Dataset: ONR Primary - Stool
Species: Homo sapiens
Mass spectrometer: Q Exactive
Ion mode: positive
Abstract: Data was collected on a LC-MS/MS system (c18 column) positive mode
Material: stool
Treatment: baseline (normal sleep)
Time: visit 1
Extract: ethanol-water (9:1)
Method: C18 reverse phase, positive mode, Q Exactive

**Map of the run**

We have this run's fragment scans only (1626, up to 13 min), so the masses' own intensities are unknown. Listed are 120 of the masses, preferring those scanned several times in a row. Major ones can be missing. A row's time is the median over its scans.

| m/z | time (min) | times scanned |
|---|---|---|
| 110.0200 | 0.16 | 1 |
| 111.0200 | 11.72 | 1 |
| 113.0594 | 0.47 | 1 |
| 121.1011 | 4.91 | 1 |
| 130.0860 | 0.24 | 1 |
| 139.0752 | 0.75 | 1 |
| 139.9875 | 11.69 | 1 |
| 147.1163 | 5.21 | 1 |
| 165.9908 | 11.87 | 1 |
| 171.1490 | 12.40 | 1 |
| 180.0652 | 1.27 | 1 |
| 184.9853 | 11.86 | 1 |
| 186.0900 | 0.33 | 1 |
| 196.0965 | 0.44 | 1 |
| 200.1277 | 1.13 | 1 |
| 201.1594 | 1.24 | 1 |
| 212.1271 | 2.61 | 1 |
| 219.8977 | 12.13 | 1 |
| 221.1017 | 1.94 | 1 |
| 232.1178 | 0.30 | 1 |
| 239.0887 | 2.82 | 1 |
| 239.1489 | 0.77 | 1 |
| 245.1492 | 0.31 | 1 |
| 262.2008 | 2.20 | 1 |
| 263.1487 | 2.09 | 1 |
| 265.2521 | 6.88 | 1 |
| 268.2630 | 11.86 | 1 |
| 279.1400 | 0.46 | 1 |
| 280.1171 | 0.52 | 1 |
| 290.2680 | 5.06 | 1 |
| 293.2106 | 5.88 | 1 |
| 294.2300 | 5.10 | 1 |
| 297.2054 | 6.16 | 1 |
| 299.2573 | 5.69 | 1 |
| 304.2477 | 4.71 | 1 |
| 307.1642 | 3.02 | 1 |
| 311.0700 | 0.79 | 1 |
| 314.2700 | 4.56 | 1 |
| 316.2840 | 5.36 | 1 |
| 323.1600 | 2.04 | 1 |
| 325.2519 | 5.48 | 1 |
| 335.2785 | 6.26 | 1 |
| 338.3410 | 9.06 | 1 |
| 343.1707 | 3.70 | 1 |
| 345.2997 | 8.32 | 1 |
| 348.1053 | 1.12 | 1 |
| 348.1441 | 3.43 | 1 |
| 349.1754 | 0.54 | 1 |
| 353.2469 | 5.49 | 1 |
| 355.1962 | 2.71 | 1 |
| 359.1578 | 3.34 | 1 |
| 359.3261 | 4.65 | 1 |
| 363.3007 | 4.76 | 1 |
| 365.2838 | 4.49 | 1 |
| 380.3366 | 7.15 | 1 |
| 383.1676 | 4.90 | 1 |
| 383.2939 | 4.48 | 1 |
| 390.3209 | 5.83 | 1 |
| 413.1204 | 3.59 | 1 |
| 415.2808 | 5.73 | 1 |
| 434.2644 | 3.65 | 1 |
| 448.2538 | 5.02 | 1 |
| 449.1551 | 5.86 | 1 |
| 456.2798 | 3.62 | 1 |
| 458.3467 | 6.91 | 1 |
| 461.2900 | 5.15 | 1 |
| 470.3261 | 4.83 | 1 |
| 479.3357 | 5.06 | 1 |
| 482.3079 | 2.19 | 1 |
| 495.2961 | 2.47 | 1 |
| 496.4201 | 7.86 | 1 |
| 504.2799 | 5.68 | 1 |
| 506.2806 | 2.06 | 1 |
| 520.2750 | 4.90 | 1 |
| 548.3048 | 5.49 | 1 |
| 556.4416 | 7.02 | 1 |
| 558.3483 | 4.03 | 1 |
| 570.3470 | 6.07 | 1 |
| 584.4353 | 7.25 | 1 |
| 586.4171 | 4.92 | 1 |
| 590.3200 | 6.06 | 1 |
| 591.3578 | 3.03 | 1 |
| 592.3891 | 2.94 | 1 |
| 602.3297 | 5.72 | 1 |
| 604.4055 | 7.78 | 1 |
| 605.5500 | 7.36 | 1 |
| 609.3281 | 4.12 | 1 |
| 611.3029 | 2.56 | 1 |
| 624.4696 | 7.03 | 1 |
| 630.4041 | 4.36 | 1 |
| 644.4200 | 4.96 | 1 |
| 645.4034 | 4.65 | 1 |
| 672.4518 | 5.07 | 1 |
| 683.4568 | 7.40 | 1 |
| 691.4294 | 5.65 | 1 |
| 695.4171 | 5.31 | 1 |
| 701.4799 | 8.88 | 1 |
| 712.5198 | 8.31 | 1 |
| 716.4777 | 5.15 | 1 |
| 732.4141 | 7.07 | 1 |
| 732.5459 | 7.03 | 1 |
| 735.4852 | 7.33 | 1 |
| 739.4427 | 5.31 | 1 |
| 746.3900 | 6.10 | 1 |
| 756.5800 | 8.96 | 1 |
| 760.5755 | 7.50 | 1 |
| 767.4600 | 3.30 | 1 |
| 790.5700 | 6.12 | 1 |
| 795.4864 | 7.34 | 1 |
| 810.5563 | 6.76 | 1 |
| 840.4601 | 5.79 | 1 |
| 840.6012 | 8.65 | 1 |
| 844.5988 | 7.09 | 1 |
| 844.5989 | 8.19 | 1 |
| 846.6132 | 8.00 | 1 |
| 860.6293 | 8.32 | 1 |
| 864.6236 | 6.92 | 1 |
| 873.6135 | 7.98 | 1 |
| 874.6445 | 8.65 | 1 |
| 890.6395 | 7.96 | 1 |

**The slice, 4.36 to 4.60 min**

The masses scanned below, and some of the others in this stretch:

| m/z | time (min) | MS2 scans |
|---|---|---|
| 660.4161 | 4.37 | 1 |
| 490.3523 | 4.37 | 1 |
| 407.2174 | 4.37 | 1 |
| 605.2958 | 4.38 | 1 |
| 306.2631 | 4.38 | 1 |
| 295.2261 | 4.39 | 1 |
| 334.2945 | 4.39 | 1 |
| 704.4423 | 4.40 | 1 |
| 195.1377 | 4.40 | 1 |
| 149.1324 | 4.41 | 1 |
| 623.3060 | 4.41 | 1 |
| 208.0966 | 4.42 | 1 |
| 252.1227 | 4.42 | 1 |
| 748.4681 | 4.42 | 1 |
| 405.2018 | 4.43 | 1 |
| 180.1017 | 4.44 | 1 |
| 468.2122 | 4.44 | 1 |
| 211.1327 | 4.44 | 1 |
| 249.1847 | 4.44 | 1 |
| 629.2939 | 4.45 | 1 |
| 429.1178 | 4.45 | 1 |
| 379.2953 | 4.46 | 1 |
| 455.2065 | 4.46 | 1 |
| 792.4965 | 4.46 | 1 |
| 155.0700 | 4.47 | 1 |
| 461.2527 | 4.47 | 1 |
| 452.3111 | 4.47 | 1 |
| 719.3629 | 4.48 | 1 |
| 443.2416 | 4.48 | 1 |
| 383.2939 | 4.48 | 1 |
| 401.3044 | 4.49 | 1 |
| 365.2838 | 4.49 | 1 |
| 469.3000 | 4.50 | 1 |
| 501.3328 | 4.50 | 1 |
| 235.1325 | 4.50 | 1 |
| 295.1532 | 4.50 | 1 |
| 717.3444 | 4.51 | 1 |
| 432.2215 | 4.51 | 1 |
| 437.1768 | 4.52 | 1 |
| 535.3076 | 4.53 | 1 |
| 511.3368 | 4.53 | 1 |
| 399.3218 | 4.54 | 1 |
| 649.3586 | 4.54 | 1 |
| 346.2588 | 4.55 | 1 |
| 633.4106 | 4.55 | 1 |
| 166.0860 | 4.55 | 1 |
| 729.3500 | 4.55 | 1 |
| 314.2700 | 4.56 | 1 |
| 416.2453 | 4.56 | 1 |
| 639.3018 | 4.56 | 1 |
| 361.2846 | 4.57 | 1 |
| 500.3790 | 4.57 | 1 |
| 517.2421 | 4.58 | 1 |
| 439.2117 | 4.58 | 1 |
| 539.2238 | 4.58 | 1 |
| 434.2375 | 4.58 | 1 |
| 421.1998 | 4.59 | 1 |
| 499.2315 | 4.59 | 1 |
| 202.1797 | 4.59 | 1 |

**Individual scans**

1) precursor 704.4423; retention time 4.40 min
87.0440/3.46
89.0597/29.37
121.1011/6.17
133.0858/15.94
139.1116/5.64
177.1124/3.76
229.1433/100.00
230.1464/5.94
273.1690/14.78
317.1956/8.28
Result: C32H66NO15+; most likely C32H62O15 as [M+NH4]+. No structure assigned. Confidence 0.93.
Chance of each structure for C32H62O15 [M+NH4]+: O=C(O)CCCCCCCCC(=O)OCCOCCOCCOCCOCCOCCOCCOCCOCCOCCOCCO (in silico): 12%; O=C(CCCCCCCCC(=O)OCCOCCOCCOCCOCCOCCO)OCCOCCOCCOCCOCCO (in silico): 4%; none of these: 84%
Fragment ions: m/z 89.0597 C4H9O2+; m/z 121.1011 C9H13+; m/z 139.1116 C9H15O+; m/z 229.1433 C12H21O4+; m/z 273.1690 C14H25O5+; m/z 317.1956 C16H29O6+

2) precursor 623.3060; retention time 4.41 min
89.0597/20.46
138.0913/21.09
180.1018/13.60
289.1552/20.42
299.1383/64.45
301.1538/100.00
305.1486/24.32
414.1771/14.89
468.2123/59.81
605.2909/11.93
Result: C33H43N4O8+; most likely C33H42N4O8 as [M+H]+. No structure assigned. Confidence 0.93. Class: Tetrapyrroles and derivatives.
Fragment ions: m/z 138.0913 C8H12NO+; m/z 180.1018 C10H14NO2+; m/z 289.1552 C16H21N2O3+; m/z 299.1383 C17H19N2O3+; m/z 301.1538 C17H21N2O3+; m/z 305.1486 C16H21N2O4+; m/z 414.1771 C22H26N2O6+•; m/z 468.2123 C25H30N3O6+

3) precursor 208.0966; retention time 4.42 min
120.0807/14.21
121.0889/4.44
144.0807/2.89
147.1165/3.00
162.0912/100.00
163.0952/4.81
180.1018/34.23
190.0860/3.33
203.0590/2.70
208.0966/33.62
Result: The ion is C11H14NO3+. Confidence 1.00.
Fragment ions: m/z 120.0807 C8H10N+ (loss of C3H4O3); m/z 162.0912 C10H12NO+ (loss of CH2O2); m/z 180.1018 C10H14NO2+ (loss of CO); m/z 208.0966 precursor

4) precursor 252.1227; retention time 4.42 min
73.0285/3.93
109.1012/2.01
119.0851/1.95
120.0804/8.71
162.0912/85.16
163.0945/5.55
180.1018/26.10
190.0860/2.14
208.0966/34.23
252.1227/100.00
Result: C13H18NO4+; most likely C13H17NO4 as [M+H]+. No structure assigned. Confidence 0.84.
Fragment ions: m/z 73.0285 C3H5O2+; m/z 120.0804 C8H10N+; m/z 162.0912 C10H12NO+ (loss of C3H6O3); m/z 180.1018 C10H14NO2+ (loss of C3H4O2); m/z 208.0966 C11H14NO3+ (loss of C2H4O); m/z 252.1227 precursor

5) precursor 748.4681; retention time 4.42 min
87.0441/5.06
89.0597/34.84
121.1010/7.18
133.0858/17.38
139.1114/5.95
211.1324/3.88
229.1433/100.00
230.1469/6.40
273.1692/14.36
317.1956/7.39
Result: C34H70NO16+; most likely C34H66O16 as [M+NH4]+. No structure assigned. Confidence 0.93.
Chance of each structure for C34H66O16 [M+NH4]+: O=C(O)CCCCCCCCC(=O)OCCOCCOCCOCCOCCOCCOCCOCCOCCOCCOCCOCCO (in silico): 9%; O=C(CCCCCCCCC(=O)OCCOCCOCCOCCOCCOCCO)OCCOCCOCCOCCOCCOCCO (in silico): 7%; none of these: 84%
Fragment ions: m/z 87.0441 C4H7O2+; m/z 89.0597 C4H9O2+; m/z 121.1010 C9H13+; m/z 139.1114 C9H15O+; m/z 229.1433 C12H21O4+; m/z 273.1692 C14H25O5+; m/z 317.1956 C16H29O6+

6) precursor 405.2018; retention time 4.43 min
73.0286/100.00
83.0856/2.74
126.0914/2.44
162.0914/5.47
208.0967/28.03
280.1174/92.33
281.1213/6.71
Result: Formula candidates: C21H29N2O6+ 0.63. Assuming C21H29N2O6+: peaks explained: 280.1174 C14H18NO5+, 208.0967 C11H14NO3+, 162.0914 C10H12NO+, 73.0286 C3H5O2+.

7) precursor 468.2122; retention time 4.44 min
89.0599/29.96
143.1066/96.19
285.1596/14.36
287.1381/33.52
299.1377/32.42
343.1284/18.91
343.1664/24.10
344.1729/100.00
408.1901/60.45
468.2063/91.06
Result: Fragments with one fitting formula: 143.1066 C8H15O2+, 89.0599 C4H9O2+.

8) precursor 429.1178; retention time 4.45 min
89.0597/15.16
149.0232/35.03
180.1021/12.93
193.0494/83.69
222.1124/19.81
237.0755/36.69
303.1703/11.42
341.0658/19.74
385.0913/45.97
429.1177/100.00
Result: C22H21O9+; most likely C22H20O9 as [M+H]+. No structure assigned. Confidence 0.84.
Fragment ions: m/z 89.0597 C4H9O2+; m/z 149.0232 C8H5O3+; m/z 193.0494 C10H9O4+; m/z 237.0755 C12H13O5+; m/z 341.0658 C18H13O7+ (loss of C4H8O2); m/z 385.0913 C20H17O8+ (loss of C2H4O); m/z 429.1177 precursor

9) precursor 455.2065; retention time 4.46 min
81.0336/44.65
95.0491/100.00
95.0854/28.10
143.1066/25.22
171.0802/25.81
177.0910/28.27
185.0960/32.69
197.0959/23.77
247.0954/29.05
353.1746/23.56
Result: The ion is C26H31O7+. Confidence 0.97.
Chance of each structure: C=C1C(C2C=CC(=O)OC(C)(C)C2CC(=O)OC)CCC2(C)C(c3ccoc3)OC(=O)CC12O as [M+H-H2O]+: 5%; CC1(C)C(=O)C=C2OC3(C)C45CC(=O)OC(c6ccoc6)C4(C)CCC35C2(C)C1CC(=O)O as [M+H]+ (in silico): 5%; COC(=O)C(O)C1C(C)(C)OC(=O)CC2OC34CC(=O)OC(c5ccoc5)C3(C)CCC(C4)C21C as [M+H-2H2O]+: 3%; none of these: 87%
Fragment ions: m/z 81.0336 C5H5O+; m/z 95.0491 C6H7O+; m/z 95.0854 C7H11+; m/z 143.1066 C8H15O2+; m/z 171.0802 C12H11O+; m/z 177.0910 C11H13O2+; m/z 185.0960 C13H13O+; m/z 197.0959 C14H13O+; m/z 247.0954 C14H15O4+; m/z 353.1746 C22H25O4+

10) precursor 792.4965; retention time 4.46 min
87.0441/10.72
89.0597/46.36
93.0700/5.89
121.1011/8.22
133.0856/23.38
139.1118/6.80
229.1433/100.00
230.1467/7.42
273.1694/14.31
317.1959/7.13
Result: C36H74NO17+; most likely C36H70O17 as [M+NH4]+. No structure assigned. Confidence 0.83.
Chance of each structure for C36H70O17 [M+NH4]+: O=C(O)CCCCCCCCC(=O)OCCOCCOCCOCCOCCOCCOCCOCCOCCOCCOCCOCCOCCO (in silico): 10%; none of these: 90%
Fragment ions: m/z 87.0441 C4H7O2+; m/z 89.0597 C4H9O2+; m/z 93.0700 C7H9+; m/z 121.1011 C9H13+; m/z 139.1118 C9H15O+; m/z 229.1433 C12H21O4+; m/z 273.1694 C14H25O5+; m/z 317.1959 C16H29O6+

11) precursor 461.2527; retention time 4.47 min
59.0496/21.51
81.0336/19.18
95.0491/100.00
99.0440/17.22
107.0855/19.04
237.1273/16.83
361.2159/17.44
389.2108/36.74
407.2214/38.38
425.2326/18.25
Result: C26H37O7+; most likely C26H36O7 as [M+H]+. No structure assigned. Confidence 0.94.
Fragment ions: m/z 59.0496 C3H7O+; m/z 81.0336 C5H5O+; m/z 95.0491 C6H7O+; m/z 99.0440 C5H7O2+; m/z 107.0855 C8H11+; m/z 237.1273 C17H17O+; m/z 361.2159 C25H29O2+; m/z 389.2108 C26H29O3+; m/z 407.2214 C26H31O4+ (loss of 3 H2O); m/z 425.2326 C26H33O5+ (loss of 2 H2O)

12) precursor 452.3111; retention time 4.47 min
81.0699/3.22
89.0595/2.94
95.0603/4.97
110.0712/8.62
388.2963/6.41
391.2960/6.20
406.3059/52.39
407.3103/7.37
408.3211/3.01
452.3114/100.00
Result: C24H42N3O5+; most likely C24H41N3O5 as [M+H]+. No structure assigned. Confidence 0.76.
Chance of each structure for C24H41N3O5 [M+H]+: O=C(O)CCCCCCCCCCCCCCCCC(=O)NC(Cc1cnc[nH]1)C(=O)O (in silico): 17%; none of these: 83%
Fragment ions: m/z 81.0699 C6H9+; m/z 95.0603 C5H7N2+; m/z 110.0712 C5H8N3+; m/z 388.2963 C23H38N3O2+ (loss of CH2O2 + H2O); m/z 391.2960 C23H39N2O3+ (loss of CH3NO2); m/z 406.3059 C23H40N3O3+ (loss of CH2O2); m/z 408.3211 C23H42N3O3+ (loss of CO2); m/z 452.3114 precursor

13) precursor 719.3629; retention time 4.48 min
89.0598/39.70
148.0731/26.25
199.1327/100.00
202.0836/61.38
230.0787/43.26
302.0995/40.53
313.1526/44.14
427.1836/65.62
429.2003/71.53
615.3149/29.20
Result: Fragments with one fitting formula: 89.0598 C4H9O2+.

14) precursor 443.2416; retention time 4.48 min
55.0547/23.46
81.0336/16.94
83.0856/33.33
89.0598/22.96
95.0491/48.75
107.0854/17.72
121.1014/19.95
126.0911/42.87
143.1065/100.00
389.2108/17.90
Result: Best ion formula, uncertain: C26H35O6+. Confidence 0.83.
Fragment ions: m/z 55.0547 C4H7+; m/z 81.0336 C5H5O+; m/z 83.0856 C6H11+; m/z 95.0491 C6H7O+; m/z 107.0854 C8H11+; m/z 121.1014 C9H13+; m/z 143.1065 C8H15O2+; m/z 389.2108 C26H29O3+ (loss of 3 H2O)

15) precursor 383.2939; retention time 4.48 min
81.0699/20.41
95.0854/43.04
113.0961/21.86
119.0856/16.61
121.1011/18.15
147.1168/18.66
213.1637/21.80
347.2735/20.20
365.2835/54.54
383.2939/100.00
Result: The ion is C26H39O2+. Confidence 0.98. Class: Steroids and steroid derivatives.
Fragment ions: m/z 81.0699 C6H9+; m/z 95.0854 C7H11+; m/z 113.0961 C7H13O+; m/z 119.0856 C9H11+; m/z 121.1011 C9H13+; m/z 147.1168 C11H15+; m/z 213.1637 C16H21+; m/z 347.2735 C26H35+ (loss of 2 H2O); m/z 365.2835 C26H37O+ (loss of H2O); m/z 383.2939 precursor

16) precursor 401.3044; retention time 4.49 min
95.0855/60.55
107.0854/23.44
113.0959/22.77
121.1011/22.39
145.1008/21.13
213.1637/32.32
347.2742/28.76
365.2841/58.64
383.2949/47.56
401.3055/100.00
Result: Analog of 9-acetyl-17-hydroxy-10,14-dimethyl-20-oxahexacyclo[11.9.0.0<2,10>.0<4,9>.0<14, 19>.0<19,21>]docosane (CC(=O)C12CCCCC1CC1C3CC4OC45CC(O)CCC5(C)C3CCC12C); mass difference +14.0157, +CH2. Likely C26H40O3, observed as [M+H]+. The scaffold is a hypothesis.
Fragment ions: m/z 95.0855 C7H11+; m/z 107.0854 C8H11+; m/z 121.1011 C9H13+; m/z 145.1008 C11H13+; m/z 213.1637 C16H21+; m/z 347.2742 C26H35+ (loss of 3 H2O); m/z 365.2841 C26H37O+ (loss of 2 H2O); m/z 383.2949 C26H39O2+ (loss of H2O); m/z 401.3055 precursor

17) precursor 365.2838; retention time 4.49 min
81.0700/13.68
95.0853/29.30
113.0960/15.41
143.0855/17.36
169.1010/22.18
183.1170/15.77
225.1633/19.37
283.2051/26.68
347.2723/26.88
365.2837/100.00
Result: Elutes with scan 16, and the two masses fit one molecule, C26H40O3, as [M+H]+ there and [M+H-2H2O]+ here. That would make the ion C26H37O+.
Fragment ions: m/z 81.0700 C6H9+; m/z 95.0853 C7H11+; m/z 113.0960 C7H13O+; m/z 143.0855 C11H11+; m/z 169.1010 C13H13+; m/z 183.1170 C14H15+; m/z 225.1633 C17H21+; m/z 283.2051 C20H27O+ (loss of C6H10); m/z 347.2723 C26H35+ (loss of H2O); m/z 365.2837 precursor

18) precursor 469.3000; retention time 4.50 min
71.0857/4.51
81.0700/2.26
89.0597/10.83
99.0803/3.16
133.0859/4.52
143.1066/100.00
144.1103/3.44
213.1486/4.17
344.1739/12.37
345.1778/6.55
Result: C22H45O10+; most likely C22H44O10 as [M+H]+. No structure assigned. Confidence 0.96. Class: Fatty Acyls.
Chance of each structure for C22H44O10 [M+H]+: CCCCCC(=O)OCCOCCOCCOCCOCCOCCOCCOCCO: 45%; none of these: 55%
Fragment ions: m/z 71.0857 C5H11+; m/z 89.0597 C4H9O2+; m/z 143.1066 C8H15O2+; m/z 213.1486 C12H21O3+

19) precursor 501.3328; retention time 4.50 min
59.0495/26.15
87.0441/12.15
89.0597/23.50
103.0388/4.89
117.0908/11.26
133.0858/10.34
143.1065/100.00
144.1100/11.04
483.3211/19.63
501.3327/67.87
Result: Fragments with one fitting formula: 143.1065 C8H15O2+, 117.0908 C6H13O2+, 89.0597 C4H9O2+, 87.0441 C4H7O2+, 59.0495 C3H7O+.

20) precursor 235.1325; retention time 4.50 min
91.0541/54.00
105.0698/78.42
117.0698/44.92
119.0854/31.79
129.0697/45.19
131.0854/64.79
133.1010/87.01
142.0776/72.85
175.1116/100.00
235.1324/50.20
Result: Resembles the [M+H-H2O]+ spectrum of Aerugidiol (CC1=CC(=O)C(=C(C)C)CC2C(C)(O)CCC12O, m/z 233.1536); the precursor differs by +O -CH2. That gives C14H19O3+. The link is tentative.
Fragment ions: m/z 91.0541 C7H7+; m/z 105.0698 C8H9+; m/z 117.0698 C9H9+; m/z 119.0854 C9H11+; m/z 129.0697 C10H9+; m/z 131.0854 C10H11+; m/z 142.0776 C11H10+•; m/z 175.1116 C12H15O+ (loss of C2H4O2); m/z 235.1324 precursor

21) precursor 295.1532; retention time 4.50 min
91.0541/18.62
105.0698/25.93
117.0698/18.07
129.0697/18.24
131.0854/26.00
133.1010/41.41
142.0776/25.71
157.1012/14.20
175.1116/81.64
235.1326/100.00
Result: C16H23O5+; most likely C16H22O5 as [M+H]+. No structure assigned. Confidence 0.99.
Fragment ions: m/z 91.0541 C7H7+; m/z 105.0698 C8H9+; m/z 117.0698 C9H9+; m/z 129.0697 C10H9+; m/z 131.0854 C10H11+; m/z 142.0776 C11H10+•; m/z 157.1012 C12H13+; m/z 175.1116 C12H15O+; m/z 235.1326 C14H19O3+ (loss of C2H4O2)

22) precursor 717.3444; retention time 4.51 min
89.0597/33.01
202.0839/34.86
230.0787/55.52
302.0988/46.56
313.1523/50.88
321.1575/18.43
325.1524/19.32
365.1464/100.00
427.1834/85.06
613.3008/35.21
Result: Fragments with one fitting formula: 89.0597 C4H9O2+.

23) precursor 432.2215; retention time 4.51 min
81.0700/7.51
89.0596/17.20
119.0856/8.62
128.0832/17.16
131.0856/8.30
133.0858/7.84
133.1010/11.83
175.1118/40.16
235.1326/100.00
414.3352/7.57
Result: C20H34NO9+; most likely C20H30O9 as [M+NH4]+. No structure assigned. Confidence 0.95. Class: Carboxylic acids and derivatives.
Fragment ions: m/z 81.0700 C6H9+; m/z 89.0596 C4H9O2+; m/z 119.0856 C9H11+; m/z 131.0856 C10H11+; m/z 175.1118 C12H15O+; m/z 235.1326 C14H19O3+

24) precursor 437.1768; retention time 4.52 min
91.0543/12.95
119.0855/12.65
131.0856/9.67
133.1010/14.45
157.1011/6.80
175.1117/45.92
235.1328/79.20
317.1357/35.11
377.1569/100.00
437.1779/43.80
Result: Elutes with scan 23, and together they fit one molecule, C20H30O9, as [M+NH4]+ there and [M+Na]+ here. So this ion is probably C20H30NaO9+.
Chance of each structure for C20H30O9 [M+Na]+: C=C(CCOC(C)=O)CC1CC(OC(C)=O)C(OC(C)=O)C(CCOC(C)=O)O1: 11%; CC(=O)OC(C)CC(CC(CC1CC2CC(CC(=O)O2)O1)OC(C)=O)OC(C)=O (in silico): 9%; CC(=O)OC(C)CC(CC(CC1CC(OC(C)=O)C=CO1)OC(C)=O)OC(C)=O (in silico): 5%; C=CC(CC(COC(C)=O)OC(C)=O)OC(C=C)CC(COC(C)=O)OC(C)=O: 4%; none of these: 71%
Fragment ions: m/z 91.0543 C7H7+; m/z 119.0855 C9H11+; m/z 131.0856 C10H11+; m/z 157.1011 C12H13+; m/z 175.1117 C12H15O+; m/z 235.1328 C14H19O3+; m/z 317.1357 C16H22NaO5+; m/z 377.1569 C18H26NaO7+ (loss of C2H4O2); m/z 437.1779 precursor

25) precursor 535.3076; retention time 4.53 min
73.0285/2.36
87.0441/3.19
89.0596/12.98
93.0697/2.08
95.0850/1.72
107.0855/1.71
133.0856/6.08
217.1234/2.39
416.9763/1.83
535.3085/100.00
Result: Tentatively CCCCCC(=O)OCCOCCOCCOCCOCCOCCOCCOCCOCCO (C24H48O11, [M+Na]+). This ion alone may not settle the call. Confidence 0.52.
Fragment ions: m/z 73.0285 C3H5O2+; m/z 87.0441 C4H7O2+; m/z 89.0596 C4H9O2+; m/z 93.0697 C7H9+; m/z 95.0850 C7H11+; m/z 107.0855 C8H11+; m/z 535.3085 precursor

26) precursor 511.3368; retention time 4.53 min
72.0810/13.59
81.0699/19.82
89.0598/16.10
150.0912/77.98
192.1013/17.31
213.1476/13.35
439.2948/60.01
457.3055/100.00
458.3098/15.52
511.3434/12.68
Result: Best ion formula, uncertain: C27H47N2O7+. Confidence 0.60.
Fragment ions: m/z 72.0810 C4H10N+; m/z 81.0699 C6H9+; m/z 150.0912 C9H12NO+; m/z 192.1013 C11H14NO2+; m/z 213.1476 C12H21O3+; m/z 439.2948 C27H39N2O3+; m/z 457.3055 C27H41N2O4+ (loss of 3 H2O); m/z 511.3434 precursor

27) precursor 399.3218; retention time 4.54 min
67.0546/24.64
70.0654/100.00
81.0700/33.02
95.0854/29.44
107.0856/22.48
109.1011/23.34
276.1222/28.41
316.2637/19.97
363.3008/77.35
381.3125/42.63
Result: C22H43N2O4+; most likely C22H42N2O4 as [M+H]+. No structure assigned. Confidence 0.90.
Fragment ions: m/z 67.0546 C5H7+; m/z 70.0654 C4H8N+; m/z 81.0700 C6H9+; m/z 95.0854 C7H11+; m/z 107.0856 C8H11+; m/z 109.1011 C8H13+; m/z 316.2637 C21H34NO+; m/z 363.3008 C22H39N2O2+ (loss of 2 H2O)

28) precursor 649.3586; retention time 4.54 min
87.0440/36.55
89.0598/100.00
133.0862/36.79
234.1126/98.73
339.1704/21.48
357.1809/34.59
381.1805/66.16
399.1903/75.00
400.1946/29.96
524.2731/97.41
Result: Fragments with one fitting formula: 89.0598 C4H9O2+, 87.0440 C4H7O2+.

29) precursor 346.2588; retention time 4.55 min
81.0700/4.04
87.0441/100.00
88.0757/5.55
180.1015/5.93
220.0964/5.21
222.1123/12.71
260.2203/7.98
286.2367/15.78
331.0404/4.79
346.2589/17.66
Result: The ion is C18H36NO5+. Confidence 0.99.
Fragment ions: m/z 81.0700 C6H9+; m/z 87.0441 C4H7O2+; m/z 88.0757 C4H10NO+; m/z 180.1015 C10H14NO2+; m/z 286.2367 C16H32NO3+ (loss of C2H4O2); m/z 346.2589 precursor

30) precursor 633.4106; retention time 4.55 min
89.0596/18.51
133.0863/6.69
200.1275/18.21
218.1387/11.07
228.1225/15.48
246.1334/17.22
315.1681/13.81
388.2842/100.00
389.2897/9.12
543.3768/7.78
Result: Fragments with one fitting formula: 89.0596 C4H9O2+. Formula candidates: C35H57N2O8+ 0.24.

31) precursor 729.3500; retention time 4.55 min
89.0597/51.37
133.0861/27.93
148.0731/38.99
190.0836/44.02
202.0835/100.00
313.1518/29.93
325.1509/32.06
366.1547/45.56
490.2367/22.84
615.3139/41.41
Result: Fragments with one fitting formula: 89.0597 C4H9O2+.

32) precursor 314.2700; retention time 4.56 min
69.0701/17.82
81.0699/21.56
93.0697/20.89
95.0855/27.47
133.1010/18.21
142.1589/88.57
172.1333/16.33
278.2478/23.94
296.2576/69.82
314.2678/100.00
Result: C18H36NO3+; most likely C18H35NO3 as [M+H]+. No structure assigned. Confidence 0.80.
Fragment ions: m/z 69.0701 C5H9+; m/z 81.0699 C6H9+; m/z 93.0697 C7H9+; m/z 95.0855 C7H11+; m/z 142.1589 C9H20N+; m/z 172.1333 C9H18NO2+; m/z 278.2478 C18H32NO+ (loss of 2 H2O); m/z 296.2576 C18H34NO2+ (loss of H2O); m/z 314.2678 precursor

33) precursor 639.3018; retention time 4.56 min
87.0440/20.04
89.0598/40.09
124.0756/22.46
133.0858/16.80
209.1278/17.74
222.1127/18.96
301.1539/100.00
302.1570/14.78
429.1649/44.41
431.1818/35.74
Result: Fragments with one fitting formula: 124.0756 C7H10NO+, 89.0598 C4H9O2+, 87.0440 C4H7O2+.

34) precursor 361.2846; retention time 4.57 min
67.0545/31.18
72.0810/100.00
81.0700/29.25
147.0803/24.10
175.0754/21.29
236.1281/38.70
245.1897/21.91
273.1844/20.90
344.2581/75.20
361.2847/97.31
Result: The ion is C22H37N2O2+. Confidence 0.99.
Fragment ions: m/z 67.0545 C5H7+; m/z 72.0810 C4H10N+; m/z 81.0700 C6H9+; m/z 147.0803 C10H11O+; m/z 175.0754 C11H11O2+; m/z 245.1897 C17H25O+; m/z 273.1844 C18H25O2+ (loss of C4H12N2); m/z 344.2581 C22H34NO2+ (loss of NH3); m/z 361.2847 precursor

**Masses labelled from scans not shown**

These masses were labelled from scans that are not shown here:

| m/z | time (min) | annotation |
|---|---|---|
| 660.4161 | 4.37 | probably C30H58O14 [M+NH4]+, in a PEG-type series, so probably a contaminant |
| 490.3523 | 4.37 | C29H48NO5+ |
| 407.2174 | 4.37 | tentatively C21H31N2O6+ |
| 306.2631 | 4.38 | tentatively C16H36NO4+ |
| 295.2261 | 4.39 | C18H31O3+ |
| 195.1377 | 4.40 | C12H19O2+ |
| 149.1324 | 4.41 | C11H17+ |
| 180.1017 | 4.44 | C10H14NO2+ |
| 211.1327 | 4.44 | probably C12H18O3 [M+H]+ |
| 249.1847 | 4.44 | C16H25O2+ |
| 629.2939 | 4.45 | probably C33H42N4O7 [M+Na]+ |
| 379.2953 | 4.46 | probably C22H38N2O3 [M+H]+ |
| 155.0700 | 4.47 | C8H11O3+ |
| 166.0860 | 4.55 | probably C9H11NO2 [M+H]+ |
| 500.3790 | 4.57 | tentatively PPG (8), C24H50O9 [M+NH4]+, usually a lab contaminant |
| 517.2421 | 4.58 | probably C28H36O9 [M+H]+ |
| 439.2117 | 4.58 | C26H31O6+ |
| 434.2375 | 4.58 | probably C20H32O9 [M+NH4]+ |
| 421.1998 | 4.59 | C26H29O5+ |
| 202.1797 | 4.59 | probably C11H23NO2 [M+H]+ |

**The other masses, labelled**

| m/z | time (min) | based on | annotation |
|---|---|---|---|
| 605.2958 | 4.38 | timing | probably [M+H-H2O]+ of the molecule that gives 623.3060 (C33H42N4O8) |
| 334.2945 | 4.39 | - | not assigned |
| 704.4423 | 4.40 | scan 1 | probably C32H62O15 [M+NH4]+, in a PEG-type series, so probably a contaminant |
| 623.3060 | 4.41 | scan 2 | probably C33H42N4O8 [M+H]+ |
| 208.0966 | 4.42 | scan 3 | C11H14NO3+ |
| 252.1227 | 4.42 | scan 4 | probably C13H17NO4 [M+H]+ |
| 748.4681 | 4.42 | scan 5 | probably C34H66O16 [M+NH4]+, in a PEG-type series, so probably a contaminant |
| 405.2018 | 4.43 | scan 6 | not assigned |
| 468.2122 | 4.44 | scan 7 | not assigned |
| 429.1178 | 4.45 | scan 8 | probably C22H20O9 [M+H]+ |
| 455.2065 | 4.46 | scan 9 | C26H31O7+ |
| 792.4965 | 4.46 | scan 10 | probably C36H70O17 [M+NH4]+, in a PEG-type series, so probably a contaminant |
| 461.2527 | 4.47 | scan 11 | probably C26H36O7 [M+H]+ |
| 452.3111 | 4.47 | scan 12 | probably C24H41N3O5 [M+H]+ |
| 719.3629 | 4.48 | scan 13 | not assigned |
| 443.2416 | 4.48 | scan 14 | tentatively C26H35O6+ |
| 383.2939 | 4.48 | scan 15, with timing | probably [M+H-H2O]+ of the molecule that gives 401.3044 (C26H40O3) |
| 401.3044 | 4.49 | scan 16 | probably C26H40O3 [M+H]+ |
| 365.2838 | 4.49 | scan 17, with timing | probably [M+H-2H2O]+ of the molecule that gives 401.3044 (C26H40O3) |
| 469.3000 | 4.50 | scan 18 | probably C22H44O10 [M+H]+ |
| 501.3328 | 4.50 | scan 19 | not assigned |
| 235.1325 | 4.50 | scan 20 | C14H19O3+ |
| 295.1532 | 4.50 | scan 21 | probably C16H22O5 [M+H]+ |
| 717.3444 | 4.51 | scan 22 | not assigned |
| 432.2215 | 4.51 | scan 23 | probably C20H30O9 [M+NH4]+ |
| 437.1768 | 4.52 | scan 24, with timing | probably [M+Na]+ of the molecule that gives 432.2215 (C20H30O9) |
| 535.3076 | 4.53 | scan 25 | tentatively CCCCCC(=O)OCCOCCOCCOCCOCCOCCOCCOCCOCCO, C24H48O11 [M+Na]+, usually a lab contaminant |
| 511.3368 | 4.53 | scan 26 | tentatively C27H47N2O7+ |
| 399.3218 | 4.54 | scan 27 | probably C22H42N2O4 [M+H]+ |
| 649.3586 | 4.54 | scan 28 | not assigned |
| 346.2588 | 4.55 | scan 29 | C18H36NO5+ |
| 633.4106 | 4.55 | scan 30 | not assigned |
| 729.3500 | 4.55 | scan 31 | not assigned |
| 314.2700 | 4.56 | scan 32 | probably C18H35NO3 [M+H]+ |
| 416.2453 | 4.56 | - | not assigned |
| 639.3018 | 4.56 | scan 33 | not assigned |
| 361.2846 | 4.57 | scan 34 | C22H37N2O2+ |
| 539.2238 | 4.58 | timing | probably [M+Na]+ of the molecule that gives 517.2421 (C28H36O9) |
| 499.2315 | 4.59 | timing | probably [M+H-H2O]+ of the molecule that gives 517.2421 (C28H36O9) |

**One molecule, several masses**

- At 4.41 min, 2 masses probably come from one molecule, C33H42N4O8: 623.3060 [M+H]+ and 605.2958 [M+H-H2O]+.
- At 4.49 min, 3 masses probably come from one molecule, C26H40O3: 401.3044 [M+H]+, 383.2939 [M+H-H2O]+ and 365.2838 [M+H-2H2O]+.
- At 4.51 min, 2 masses probably come from one molecule, C20H30O9: 432.2215 [M+NH4]+ and 437.1768 [M+Na]+.
- At 4.58 min, 3 masses probably come from one molecule, C28H36O9: 517.2421 [M+H]+, 539.2238 [M+Na]+ and 499.2315 [M+H-H2O]+.